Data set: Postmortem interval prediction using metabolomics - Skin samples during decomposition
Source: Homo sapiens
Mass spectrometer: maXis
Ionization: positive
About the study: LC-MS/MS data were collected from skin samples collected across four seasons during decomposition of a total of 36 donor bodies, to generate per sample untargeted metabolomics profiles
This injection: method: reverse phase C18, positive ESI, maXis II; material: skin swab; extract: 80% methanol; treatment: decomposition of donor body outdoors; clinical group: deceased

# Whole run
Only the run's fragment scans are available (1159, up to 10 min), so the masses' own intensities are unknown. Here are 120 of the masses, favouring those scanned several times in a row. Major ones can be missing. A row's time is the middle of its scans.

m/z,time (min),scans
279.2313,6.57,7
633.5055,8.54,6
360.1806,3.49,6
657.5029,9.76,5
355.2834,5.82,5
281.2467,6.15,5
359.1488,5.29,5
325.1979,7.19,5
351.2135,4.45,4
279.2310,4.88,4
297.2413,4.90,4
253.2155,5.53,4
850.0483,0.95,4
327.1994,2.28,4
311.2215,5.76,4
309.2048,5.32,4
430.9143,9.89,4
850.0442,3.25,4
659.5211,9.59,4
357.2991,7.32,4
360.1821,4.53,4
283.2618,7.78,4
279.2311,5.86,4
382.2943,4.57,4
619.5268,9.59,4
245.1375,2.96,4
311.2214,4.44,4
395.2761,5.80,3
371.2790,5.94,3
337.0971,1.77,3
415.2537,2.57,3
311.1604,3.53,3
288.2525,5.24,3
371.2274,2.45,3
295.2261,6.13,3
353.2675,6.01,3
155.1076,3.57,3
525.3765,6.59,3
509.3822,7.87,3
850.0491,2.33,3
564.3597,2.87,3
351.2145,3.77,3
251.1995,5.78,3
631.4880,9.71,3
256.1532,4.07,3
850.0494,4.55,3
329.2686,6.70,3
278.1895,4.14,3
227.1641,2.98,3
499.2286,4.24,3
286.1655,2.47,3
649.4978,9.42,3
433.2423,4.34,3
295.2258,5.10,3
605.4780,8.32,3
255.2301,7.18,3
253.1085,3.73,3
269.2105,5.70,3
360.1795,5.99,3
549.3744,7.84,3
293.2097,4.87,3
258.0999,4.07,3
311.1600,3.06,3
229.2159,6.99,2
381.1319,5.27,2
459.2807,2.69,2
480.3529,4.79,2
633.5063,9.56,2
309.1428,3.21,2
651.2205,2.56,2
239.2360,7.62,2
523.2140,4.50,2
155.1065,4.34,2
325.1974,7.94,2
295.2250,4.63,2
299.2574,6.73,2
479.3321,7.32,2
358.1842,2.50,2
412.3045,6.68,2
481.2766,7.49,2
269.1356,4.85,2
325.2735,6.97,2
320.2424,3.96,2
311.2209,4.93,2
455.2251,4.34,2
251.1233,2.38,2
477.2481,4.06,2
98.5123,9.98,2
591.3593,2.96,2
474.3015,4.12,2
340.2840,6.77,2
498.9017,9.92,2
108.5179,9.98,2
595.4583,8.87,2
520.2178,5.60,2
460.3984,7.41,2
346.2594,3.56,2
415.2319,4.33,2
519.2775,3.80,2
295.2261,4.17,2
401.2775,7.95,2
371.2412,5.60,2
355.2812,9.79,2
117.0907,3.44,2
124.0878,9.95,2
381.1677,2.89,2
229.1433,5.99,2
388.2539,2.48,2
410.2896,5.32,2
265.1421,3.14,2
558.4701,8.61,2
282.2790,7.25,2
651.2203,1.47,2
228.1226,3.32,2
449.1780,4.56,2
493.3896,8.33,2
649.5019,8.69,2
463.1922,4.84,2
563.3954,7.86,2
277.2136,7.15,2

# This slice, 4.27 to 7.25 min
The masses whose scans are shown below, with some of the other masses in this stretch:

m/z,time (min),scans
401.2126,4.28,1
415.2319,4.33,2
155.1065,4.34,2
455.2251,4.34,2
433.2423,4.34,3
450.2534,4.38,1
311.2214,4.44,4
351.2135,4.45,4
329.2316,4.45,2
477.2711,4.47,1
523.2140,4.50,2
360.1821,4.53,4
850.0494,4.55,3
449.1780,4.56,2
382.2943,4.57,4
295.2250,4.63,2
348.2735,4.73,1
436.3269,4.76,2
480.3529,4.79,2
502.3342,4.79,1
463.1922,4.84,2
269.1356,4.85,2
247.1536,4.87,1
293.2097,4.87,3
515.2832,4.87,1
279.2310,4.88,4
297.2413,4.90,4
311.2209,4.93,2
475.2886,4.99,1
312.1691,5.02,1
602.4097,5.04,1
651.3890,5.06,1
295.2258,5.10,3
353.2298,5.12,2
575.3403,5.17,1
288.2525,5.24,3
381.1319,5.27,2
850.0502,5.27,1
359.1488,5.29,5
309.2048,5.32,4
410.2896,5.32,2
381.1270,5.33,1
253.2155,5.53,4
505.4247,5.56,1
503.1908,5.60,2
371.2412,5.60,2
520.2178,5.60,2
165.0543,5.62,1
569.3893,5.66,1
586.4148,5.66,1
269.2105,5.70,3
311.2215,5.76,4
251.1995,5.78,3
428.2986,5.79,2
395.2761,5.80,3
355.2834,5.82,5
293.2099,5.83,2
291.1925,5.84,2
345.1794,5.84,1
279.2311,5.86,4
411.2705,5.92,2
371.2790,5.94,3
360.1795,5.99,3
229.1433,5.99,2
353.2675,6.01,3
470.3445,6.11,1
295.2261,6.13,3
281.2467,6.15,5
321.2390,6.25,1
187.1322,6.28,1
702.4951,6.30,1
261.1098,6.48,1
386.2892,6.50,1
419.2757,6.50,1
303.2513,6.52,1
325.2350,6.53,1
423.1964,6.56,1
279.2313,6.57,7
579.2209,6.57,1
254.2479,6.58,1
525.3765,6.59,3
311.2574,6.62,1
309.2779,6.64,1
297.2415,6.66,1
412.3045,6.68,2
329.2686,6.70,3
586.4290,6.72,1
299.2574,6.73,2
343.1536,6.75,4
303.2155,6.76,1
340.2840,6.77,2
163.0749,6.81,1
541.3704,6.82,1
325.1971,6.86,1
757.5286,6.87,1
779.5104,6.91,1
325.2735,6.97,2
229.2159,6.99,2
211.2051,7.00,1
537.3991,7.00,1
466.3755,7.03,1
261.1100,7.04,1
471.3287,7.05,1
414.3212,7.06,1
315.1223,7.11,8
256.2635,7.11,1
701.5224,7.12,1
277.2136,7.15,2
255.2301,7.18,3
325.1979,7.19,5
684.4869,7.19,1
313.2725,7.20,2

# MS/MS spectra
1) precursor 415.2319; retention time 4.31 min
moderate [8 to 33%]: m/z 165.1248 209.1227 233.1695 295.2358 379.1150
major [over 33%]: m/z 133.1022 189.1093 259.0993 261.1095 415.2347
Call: Best ion formula, uncertain: C21H35O8+. This ion alone may not settle the call. Much of the strong signal is not assigned to this ion.

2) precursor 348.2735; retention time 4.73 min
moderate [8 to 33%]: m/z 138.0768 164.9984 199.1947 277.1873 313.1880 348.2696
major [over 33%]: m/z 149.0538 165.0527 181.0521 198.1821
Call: Ion formula C18H38NO5+; adduct and structure open. This scan alone may not settle the call.

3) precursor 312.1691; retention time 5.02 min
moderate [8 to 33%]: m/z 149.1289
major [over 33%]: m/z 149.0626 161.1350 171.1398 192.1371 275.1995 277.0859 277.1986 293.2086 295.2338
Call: Low-mass fragments fit 171.1398 C10H19O2+. No confident formula. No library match.

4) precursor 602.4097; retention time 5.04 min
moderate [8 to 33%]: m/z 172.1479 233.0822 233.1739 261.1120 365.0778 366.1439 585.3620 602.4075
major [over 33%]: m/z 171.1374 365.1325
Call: Ion formula C28H60NO12+; adduct and structure open. This scan alone may not settle the call.

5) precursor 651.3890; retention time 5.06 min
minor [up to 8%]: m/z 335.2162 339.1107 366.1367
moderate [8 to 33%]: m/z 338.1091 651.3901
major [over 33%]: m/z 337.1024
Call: Best ion formula, uncertain: C30H60NaO13+. This ion alone may not settle the call.

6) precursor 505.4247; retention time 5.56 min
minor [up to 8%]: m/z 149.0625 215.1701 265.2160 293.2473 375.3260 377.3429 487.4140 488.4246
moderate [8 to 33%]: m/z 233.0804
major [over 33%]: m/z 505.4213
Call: Best ion formula, uncertain: C32H57O4+. This ion alone may not settle the call.

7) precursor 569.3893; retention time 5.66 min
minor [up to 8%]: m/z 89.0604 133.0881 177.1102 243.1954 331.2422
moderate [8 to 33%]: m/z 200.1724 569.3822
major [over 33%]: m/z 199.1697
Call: [M+H]+ of C28H56O11; best candidate, uncertain: CCCCCCCCCC(=O)OCCOCCOCCOCCOCCOCCOCCOCCOCCO. Estimated probability 0.68.
Chance of each structure for C28H56O11 [M+H]+: 0.68 CCCCCCCCCC(=O)OCCOCCOCCOCCOCCOCCOCCOCCOCCO; 0.32 other
Fragment ions: 199.1697 = C12H23O2+

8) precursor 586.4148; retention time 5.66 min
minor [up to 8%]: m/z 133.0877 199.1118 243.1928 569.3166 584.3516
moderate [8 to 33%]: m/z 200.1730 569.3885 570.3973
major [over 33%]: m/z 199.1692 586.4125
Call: Appears at about the same time as scan 7, and together they fit one molecule, C28H56O11, as [M+H]+ there and [M+NH4]+ here. [M+NH4]+ of C28H56O11; best candidate, uncertain: CCCCCCCCCC(=O)OCCOCCOCCOCCOCCOCCOCCOCCOCCO. Estimated probability 0.66. Class: Fatty Acyls.
Chance of each structure for C28H56O11 [M+NH4]+: 0.66 CCCCCCCCCC(=O)OCCOCCOCCOCCOCCOCCOCCOCCOCCO; 0.34 other
Fragment ions: 199.1692 = C12H23O2+; 569.3885 = C28H57O11+ (NH3 lost); 586.4125 = precursor

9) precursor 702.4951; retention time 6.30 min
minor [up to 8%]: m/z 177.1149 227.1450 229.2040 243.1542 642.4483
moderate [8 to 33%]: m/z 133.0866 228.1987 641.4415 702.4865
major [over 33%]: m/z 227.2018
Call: Best ion formula, uncertain: C34H72NO13+. This ion alone may not settle the call. Estimated probability 0.66.
Fragment ions: 133.0866 = C6H13O3+; 227.1450 = C16H19O+; 227.2018 = C14H27O2+; 641.4415 = C32H65O12+ (C2H7NO lost); 642.4483 = C31H64NO12+ (C3H8O lost)

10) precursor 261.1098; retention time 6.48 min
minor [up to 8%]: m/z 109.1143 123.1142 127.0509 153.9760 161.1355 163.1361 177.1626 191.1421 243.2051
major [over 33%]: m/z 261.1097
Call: Best ion formula, uncertain: C13H18NaO4+. This ion alone may not settle the call.

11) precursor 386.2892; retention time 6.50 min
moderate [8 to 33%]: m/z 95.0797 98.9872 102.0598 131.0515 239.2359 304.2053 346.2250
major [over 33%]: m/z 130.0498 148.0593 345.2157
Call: No confident formula. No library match.

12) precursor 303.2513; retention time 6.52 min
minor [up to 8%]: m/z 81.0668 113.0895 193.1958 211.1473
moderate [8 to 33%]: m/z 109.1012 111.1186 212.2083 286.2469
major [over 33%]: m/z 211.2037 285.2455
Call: [M+H]+ of C17H34O4. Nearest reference: MG 14:0; the fit is partial. (monoacylglycerol).
Fragment ions: 109.1012 = C8H13+; 111.1186 = C8H15+; 193.1958 = C14H25+; 211.2037 = C14H27O+ (C3H8O3 lost); 285.2455 = C17H33O3+ (H2O lost)

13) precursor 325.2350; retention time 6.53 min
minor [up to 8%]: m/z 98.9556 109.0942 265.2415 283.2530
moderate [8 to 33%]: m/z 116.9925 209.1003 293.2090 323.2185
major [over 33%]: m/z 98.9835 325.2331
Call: Elutes with scan 12, and the two masses fit one molecule, C17H34O4, as [M+H]+ there and [M+Na]+ here. That would make the ion C17H34NaO4+.

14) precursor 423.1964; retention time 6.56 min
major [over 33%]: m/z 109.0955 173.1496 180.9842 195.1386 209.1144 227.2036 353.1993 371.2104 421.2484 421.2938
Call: Best ion formula, uncertain: C20H32NaO8+. This ion alone may not settle the call. Much of the strong signal is not assigned to this ion.

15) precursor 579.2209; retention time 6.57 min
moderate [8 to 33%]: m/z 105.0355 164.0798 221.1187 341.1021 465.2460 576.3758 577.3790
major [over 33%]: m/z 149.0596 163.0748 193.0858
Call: C32H35O10+; most likely C32H34O10 as [M+H]+. No structure assigned. Estimated probability 0.71. Class: Benzene and substituted derivatives.
Fragment ions: 149.0596 = C9H9O2+; 163.0748 = C10H11O2+; 193.0858 = C11H13O3+; 221.1187 = C13H17O3+; 341.1021 = C19H17O6+

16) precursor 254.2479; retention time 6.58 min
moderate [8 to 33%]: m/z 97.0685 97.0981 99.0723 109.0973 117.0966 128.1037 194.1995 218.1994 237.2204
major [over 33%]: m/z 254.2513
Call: Neutral losses: NH3 to 237.2204. No confident formula. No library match.

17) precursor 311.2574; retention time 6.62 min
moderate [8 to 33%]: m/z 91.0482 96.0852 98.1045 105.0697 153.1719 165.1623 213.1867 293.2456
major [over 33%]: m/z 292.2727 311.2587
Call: Best ion formula, uncertain: C19H35O3+. Much of the strong signal is not assigned to this ion.

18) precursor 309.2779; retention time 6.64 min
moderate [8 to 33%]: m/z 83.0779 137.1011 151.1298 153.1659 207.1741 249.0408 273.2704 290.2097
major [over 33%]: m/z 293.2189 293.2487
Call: Best ion formula, uncertain: C20H37O2+. Much of the strong signal is not assigned to this ion.

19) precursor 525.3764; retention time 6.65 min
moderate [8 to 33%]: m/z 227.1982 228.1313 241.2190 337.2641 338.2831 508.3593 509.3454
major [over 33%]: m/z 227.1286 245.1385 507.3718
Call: C30H53O7+; most likely C30H52O7 as [M+H]+. No structure assigned. This scan alone may not settle the call. Estimated probability 0.81.
Fragment ions: 227.1286 = C12H19O4+; 227.1982 = C14H27O2+; 241.2190 = C15H29O2+; 245.1385 = C12H21O5+; 507.3718 = C30H51O6+ (H2O lost); 509.3454 = C29H49O7+ (CH4 lost)

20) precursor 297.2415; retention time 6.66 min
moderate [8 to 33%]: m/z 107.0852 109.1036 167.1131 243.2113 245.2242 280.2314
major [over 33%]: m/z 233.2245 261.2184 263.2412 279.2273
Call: Ion formula C18H33O3+; adduct and structure open.

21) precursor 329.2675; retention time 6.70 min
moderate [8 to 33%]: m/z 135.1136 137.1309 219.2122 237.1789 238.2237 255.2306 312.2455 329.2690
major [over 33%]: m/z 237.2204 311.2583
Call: Probably MG 16:1, C19H36O4, as [M+H]+. Estimated probability 0.75.
Fragment ions: 137.1309 = C10H17+; 219.2122 = C16H27+; 237.2204 = C16H29O+ (C3H8O3 lost); 255.2306 = C16H31O2+ (C3H6O2 lost); 311.2583 = C19H35O3+ (H2O lost); 329.2690 = precursor

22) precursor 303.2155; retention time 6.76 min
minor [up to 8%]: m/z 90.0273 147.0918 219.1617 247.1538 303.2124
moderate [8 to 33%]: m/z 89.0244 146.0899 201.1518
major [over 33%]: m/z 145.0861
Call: Likely dibutyl 2-butoxybutanedioate, CCCCOC(=O)CC(OCCCC)C(=O)OCCCC (C16H30O5, [M+H]+). Estimated probability 0.72.
Chance of each structure for C16H30O5 [M+H]+: 0.72 dibutyl 2-butoxybutanedioate, CCCCOC(=O)CC(OCCCC)C(=O)OCCCC; 0.03 bis(2-methylpropyl) 2-(2-methylpropoxy)butanedioate, CC(C)COC(=O)CC(OCC(C)C)C(=O)OCC(C)C; 0.25 other
Fragment ions: 89.0244 = C3H5O3+; 145.0861 = C7H13O3+; 247.1538 = C12H23O5+ (C4H8 lost)

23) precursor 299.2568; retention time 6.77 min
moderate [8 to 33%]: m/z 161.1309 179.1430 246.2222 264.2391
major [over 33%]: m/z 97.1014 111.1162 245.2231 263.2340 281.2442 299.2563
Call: Ion formula C18H35O3+; adduct and structure open. This scan alone may not settle the call.

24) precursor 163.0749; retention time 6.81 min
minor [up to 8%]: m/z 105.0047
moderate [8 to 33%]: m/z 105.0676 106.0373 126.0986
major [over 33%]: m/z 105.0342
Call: Tentative formulas, best first: C10H11O2+, score 0.46. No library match.

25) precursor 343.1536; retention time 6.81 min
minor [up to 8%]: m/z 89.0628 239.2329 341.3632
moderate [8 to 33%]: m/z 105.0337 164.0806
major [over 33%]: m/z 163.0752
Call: Likely Di(propylene glycol) dibenzoate, CC(COCC(C)OC(=O)c1ccccc1)OC(=O)c1ccccc1 or a close isomer (C20H22O5, [M+H]+). This scan alone may not settle the call. Estimated probability 0.70.
Chance of each structure for C20H22O5 [M+H]+: 0.42 Di(propylene glycol) dibenzoate, CC(COCC(C)OC(=O)c1ccccc1)OC(=O)c1ccccc1; 0.06 2-(2-benzoyloxypropoxy)propyl benzoate, CC(COC(=O)c1ccccc1)OCC(C)OC(=O)c1ccccc1; 0.04 3-(3-benzoyloxypropoxy)propyl benzoate, O=C(OCCCOCCCOC(=O)c1ccccc1)c1ccccc1; 0.48 other
Fragment ions: 105.0337 = C7H5O+; 163.0752 = C10H11O2+

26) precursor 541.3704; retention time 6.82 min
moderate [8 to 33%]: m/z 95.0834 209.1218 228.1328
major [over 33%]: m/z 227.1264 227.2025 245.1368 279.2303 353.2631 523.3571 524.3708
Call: No confident formula. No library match.

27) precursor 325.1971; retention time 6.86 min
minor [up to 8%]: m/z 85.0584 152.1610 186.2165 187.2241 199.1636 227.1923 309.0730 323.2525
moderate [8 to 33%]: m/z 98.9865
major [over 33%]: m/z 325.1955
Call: Ion formula C16H30NaO5+; adduct and structure open. This ion alone may not settle the call.

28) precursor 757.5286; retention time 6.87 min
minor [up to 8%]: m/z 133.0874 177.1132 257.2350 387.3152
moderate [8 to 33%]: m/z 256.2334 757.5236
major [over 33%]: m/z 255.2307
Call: Likely CCCCCCCCCCCCCC(=O)OCCOCCOCCOCCOCCOCCOCCOCCOCCOCCOCCOCCO or a close isomer (C38H76O14, [M+H]+). Estimated probability 0.72.
Fragment ions: 133.0874 = C6H13O3+; 255.2307 = C16H31O2+; 757.5236 = precursor

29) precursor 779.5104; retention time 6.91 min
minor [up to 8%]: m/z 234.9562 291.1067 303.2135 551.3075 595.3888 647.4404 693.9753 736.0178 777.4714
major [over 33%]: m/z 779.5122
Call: Appears at about the same time as scan 28, and the two masses fit one molecule, C38H76O14, as [M+H]+ there and [M+Na]+ here. The ion is then C38H76NaO14+.

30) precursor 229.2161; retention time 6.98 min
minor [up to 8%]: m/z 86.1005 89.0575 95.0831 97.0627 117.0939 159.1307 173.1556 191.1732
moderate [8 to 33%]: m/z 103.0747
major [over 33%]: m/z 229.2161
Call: Best ion formula, uncertain: C14H29O2+.

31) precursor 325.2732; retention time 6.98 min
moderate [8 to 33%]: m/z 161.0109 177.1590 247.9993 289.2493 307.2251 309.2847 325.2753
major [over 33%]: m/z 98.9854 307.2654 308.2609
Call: Best ion formula, uncertain: C20H37O3+.

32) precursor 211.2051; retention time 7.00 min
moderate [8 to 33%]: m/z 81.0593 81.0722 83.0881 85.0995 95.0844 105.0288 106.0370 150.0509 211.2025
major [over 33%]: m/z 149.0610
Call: Ion formula C14H27O+; adduct and structure open. This scan alone may not settle the call. Much of the strong signal is not assigned to this ion.

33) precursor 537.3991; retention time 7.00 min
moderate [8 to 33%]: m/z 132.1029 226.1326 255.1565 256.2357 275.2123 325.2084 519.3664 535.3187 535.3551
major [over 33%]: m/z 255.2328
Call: Best ion formula, uncertain: C28H57O9+. This ion alone may not settle the call. Estimated probability 0.69.
Fragment ions: 255.1565 = C14H23O4+; 255.2328 = C16H31O2+

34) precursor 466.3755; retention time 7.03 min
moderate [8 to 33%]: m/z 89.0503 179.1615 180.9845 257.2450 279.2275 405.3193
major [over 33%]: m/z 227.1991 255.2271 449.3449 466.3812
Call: Best ion formula, uncertain: C24H52NO7+. This ion alone may not settle the call.

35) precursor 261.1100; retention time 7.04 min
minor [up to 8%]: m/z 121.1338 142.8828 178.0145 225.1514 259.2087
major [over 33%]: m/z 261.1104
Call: Ion formula C13H18NaO4+; adduct and structure open. This ion alone may not settle the call.

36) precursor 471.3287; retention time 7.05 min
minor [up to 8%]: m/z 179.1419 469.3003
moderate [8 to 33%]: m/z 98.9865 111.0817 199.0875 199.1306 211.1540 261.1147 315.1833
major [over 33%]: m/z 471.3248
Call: Best ion formula, uncertain: C24H48NaO7+. This ion alone may not settle the call.

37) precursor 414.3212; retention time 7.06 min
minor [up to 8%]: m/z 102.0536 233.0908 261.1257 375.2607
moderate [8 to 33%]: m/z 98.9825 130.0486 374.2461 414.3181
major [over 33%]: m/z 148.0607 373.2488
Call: Ion formula C23H44NO5+; adduct and structure open. Much of the strong signal is not assigned to this ion.

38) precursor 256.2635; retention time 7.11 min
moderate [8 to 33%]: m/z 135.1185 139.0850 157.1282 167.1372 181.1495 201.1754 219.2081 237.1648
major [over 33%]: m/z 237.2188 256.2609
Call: Best ion formula, uncertain: C16H34NO+. This scan alone may not settle the call.

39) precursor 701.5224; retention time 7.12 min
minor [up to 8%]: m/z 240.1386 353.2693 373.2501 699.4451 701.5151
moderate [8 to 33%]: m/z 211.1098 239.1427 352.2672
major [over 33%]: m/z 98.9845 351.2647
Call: Best ion formula, uncertain: C36H79O8P2+. Estimated probability 0.85. Class: Organic phosphoric acids and derivatives.
Fragment ions: 98.9845 = H4O4P+

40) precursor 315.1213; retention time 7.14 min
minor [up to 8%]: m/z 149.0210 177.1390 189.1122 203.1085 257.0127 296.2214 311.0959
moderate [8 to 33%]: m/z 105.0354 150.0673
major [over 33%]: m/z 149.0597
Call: [M+H]+ of C18H18O5; best candidate, uncertain: Diethylene glycol dibenzoate, O=C(OCCOCCOC(=O)c1ccccc1)c1ccccc1. This scan alone may not settle the call. Estimated probability 0.62.
Chance of each structure for C18H18O5 [M+H]+: 0.62 Diethylene glycol dibenzoate, O=C(OCCOCCOC(=O)c1ccccc1)c1ccccc1; 0.38 other
Fragment ions: 149.0597 = C9H9O2+

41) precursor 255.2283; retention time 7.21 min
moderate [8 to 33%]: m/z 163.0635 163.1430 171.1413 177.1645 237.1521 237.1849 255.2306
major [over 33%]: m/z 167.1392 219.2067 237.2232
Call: Ion formula C16H31O2+; adduct and structure open. This scan alone may not settle the call. Much of the strong signal is not assigned to this ion.

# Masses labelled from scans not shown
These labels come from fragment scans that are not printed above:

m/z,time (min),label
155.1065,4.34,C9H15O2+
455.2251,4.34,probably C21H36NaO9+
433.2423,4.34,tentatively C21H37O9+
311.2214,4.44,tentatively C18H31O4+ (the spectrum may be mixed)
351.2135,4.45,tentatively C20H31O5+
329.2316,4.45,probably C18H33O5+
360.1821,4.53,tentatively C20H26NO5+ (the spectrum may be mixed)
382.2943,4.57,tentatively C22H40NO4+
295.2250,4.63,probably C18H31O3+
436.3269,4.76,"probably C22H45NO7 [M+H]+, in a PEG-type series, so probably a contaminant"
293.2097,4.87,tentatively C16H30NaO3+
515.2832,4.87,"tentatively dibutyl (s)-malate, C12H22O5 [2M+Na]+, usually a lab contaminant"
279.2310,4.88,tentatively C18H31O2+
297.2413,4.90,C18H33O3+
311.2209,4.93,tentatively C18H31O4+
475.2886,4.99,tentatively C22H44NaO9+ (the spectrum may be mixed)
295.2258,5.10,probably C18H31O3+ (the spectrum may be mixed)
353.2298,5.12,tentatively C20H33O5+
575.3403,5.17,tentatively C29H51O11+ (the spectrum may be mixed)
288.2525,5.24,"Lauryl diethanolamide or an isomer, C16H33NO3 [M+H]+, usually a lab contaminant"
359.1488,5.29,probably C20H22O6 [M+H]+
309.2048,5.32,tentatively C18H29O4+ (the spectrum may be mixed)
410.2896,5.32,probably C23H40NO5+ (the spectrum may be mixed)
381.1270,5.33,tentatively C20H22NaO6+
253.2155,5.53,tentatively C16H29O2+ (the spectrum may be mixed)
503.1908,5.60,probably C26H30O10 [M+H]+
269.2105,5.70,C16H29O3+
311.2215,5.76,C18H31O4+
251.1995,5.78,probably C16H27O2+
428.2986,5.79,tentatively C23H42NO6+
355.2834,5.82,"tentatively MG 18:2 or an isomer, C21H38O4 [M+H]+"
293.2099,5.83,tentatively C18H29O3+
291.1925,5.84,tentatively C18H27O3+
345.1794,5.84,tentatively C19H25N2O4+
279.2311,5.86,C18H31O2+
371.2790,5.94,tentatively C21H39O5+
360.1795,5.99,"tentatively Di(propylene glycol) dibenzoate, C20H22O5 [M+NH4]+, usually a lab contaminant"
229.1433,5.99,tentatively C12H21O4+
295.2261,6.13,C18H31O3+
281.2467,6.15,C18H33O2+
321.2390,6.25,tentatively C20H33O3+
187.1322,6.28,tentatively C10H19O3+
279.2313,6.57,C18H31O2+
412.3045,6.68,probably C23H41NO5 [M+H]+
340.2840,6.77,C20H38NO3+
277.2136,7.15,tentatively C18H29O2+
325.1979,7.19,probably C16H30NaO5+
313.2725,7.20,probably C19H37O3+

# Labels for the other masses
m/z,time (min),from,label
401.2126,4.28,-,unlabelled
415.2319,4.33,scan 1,tentatively C21H35O8+ (the spectrum may be mixed)
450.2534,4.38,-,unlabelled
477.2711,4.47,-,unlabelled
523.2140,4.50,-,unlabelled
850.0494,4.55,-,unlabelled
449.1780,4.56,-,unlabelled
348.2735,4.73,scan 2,"probably C18H38NO5+, in a PEG-type series, so probably a contaminant"
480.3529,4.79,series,"likely a PEG-type polymer or detergent, one of a series 44.026 Da apart in neutral mass"
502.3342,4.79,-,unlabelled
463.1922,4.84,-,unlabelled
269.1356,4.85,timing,"probably [M+Na]+ of the molecule that gives 515.2832 (tentatively dibutyl (s)-malate), usually a lab contaminant"
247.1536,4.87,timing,"probably [M+H]+ of the molecule that gives 515.2832 (tentatively dibutyl (s)-malate), usually a lab contaminant"
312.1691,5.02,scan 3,unlabelled
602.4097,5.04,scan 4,probably C28H60NO12+
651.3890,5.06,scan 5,tentatively C30H60NaO13+
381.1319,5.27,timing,probably [M+Na]+ of the molecule that gives 359.1488 (C20H22O6)
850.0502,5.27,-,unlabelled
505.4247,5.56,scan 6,tentatively C32H57O4+
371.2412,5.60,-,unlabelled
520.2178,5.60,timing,probably [M+NH4]+ of the molecule that gives 503.1908 (C26H30O10)
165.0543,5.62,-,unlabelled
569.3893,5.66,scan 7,"tentatively CCCCCCCCCC(=O)OCCOCCOCCOCCOCCOCCOCCOCCOCCO, C28H56O11 [M+H]+, usually a lab contaminant"
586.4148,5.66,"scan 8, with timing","probably [M+NH4]+ of the molecule that gives 569.3893 (tentatively CCCCCCCCCC(=O)OCCOCCOCCOCCOCCOCCOCCOCCOCCO), usually a lab contaminant"
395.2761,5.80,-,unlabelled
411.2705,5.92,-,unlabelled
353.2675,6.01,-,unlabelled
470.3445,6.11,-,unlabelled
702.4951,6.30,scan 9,tentatively C34H72NO13+
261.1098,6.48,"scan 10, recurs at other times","tentatively C13H18NaO4+ (perhaps background, or a peak's tail)"
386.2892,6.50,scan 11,unlabelled
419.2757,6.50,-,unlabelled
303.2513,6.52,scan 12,"tentatively MG 14:0 or an isomer, C17H34O4 [M+H]+"
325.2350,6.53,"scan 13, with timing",probably [M+Na]+ of the molecule that gives 303.2513 (tentatively MG 14:0 or an isomer)
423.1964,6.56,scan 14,tentatively C20H32NaO8+ (the spectrum may be mixed)
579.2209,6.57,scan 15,probably C32H34O10 [M+H]+
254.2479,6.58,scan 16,unlabelled
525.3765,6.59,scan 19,probably C30H52O7 [M+H]+
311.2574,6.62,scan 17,tentatively C19H35O3+ (the spectrum may be mixed)
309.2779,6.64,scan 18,tentatively C20H37O2+ (the spectrum may be mixed)
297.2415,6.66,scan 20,probably C18H33O3+
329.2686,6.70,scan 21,"likely MG 16:1, C19H36O4 [M+H]+"
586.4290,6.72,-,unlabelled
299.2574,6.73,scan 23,probably C18H35O3+
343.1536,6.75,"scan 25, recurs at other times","likely Di(propylene glycol) dibenzoate or an isomer, C20H22O5 [M+H]+, usually a lab contaminant (perhaps background, or a peak's tail)"
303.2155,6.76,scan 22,"likely dibutyl 2-butoxybutanedioate, C16H30O5 [M+H]+, usually a lab contaminant"
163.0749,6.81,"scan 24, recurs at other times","unlabelled (perhaps background, or a peak's tail)"
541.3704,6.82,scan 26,unlabelled
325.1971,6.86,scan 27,probably C16H30NaO5+
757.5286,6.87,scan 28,"likely CCCCCCCCCCCCCC(=O)OCCOCCOCCOCCOCCOCCOCCOCCOCCOCCOCCOCCO or an isomer, C38H76O14 [M+H]+, usually a lab contaminant"
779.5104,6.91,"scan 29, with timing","probably [M+Na]+ of the molecule that gives 757.5286 (C38H76O14), usually a lab contaminant"
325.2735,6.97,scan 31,tentatively C20H37O3+
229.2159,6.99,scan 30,tentatively C14H29O2+
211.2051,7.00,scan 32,probably C14H27O+ (the spectrum may be mixed)
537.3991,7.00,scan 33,tentatively C28H57O9+
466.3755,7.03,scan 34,tentatively C24H52NO7+
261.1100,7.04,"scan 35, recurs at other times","probably C13H18NaO4+ (perhaps background, or a peak's tail)"
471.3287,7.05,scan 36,tentatively C24H48NaO7+
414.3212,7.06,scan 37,probably C23H44NO5+ (the spectrum may be mixed)
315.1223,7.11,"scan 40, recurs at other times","tentatively Diethylene glycol dibenzoate, C18H18O5 [M+H]+, usually a lab contaminant (perhaps background, or a peak's tail)"
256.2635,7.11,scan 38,tentatively C16H34NO+
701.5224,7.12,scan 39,tentatively C36H79O8P2+
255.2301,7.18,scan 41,probably C16H31O2+ (the spectrum may be mixed)
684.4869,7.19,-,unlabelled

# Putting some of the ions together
- At 4.87 min, 3 masses probably come from one molecule, tentatively dibutyl (s)-malate (C12H22O5), usually a lab contaminant: 515.2832 [2M+Na]+, 247.1536 [M+H]+ and 269.1356 [M+Na]+.
- At 5.29 min, 2 masses probably come from one molecule, C20H22O6: 359.1488 [M+H]+ and 381.1319 [M+Na]+.
- At 5.60 min, 2 masses probably come from one molecule, C26H30O10: 503.1908 [M+H]+ and 520.2178 [M+NH4]+.
- At 5.66 min, 2 masses probably come from one molecule, tentatively CCCCCCCCCC(=O)OCCOCCOCCOCCOCCOCCOCCOCCOCCO (C28H56O11), usually a lab contaminant: 569.3893 [M+H]+ and 586.4148 [M+NH4]+.
- At 6.52 min, 2 masses probably come from one molecule, tentatively MG 14:0 or an isomer (C17H34O4): 303.2513 [M+H]+ and 325.2350 [M+Na]+.
- At 6.87 min, 2 masses probably come from one molecule, likely CCCCCCCCCCCCCC(=O)OCCOCCOCCOCCOCCOCCOCCOCCOCCOCCOCCOCCO or an isomer (C38H76O14), usually a lab contaminant: 757.5286 [M+H]+ and 779.5104 [M+Na]+.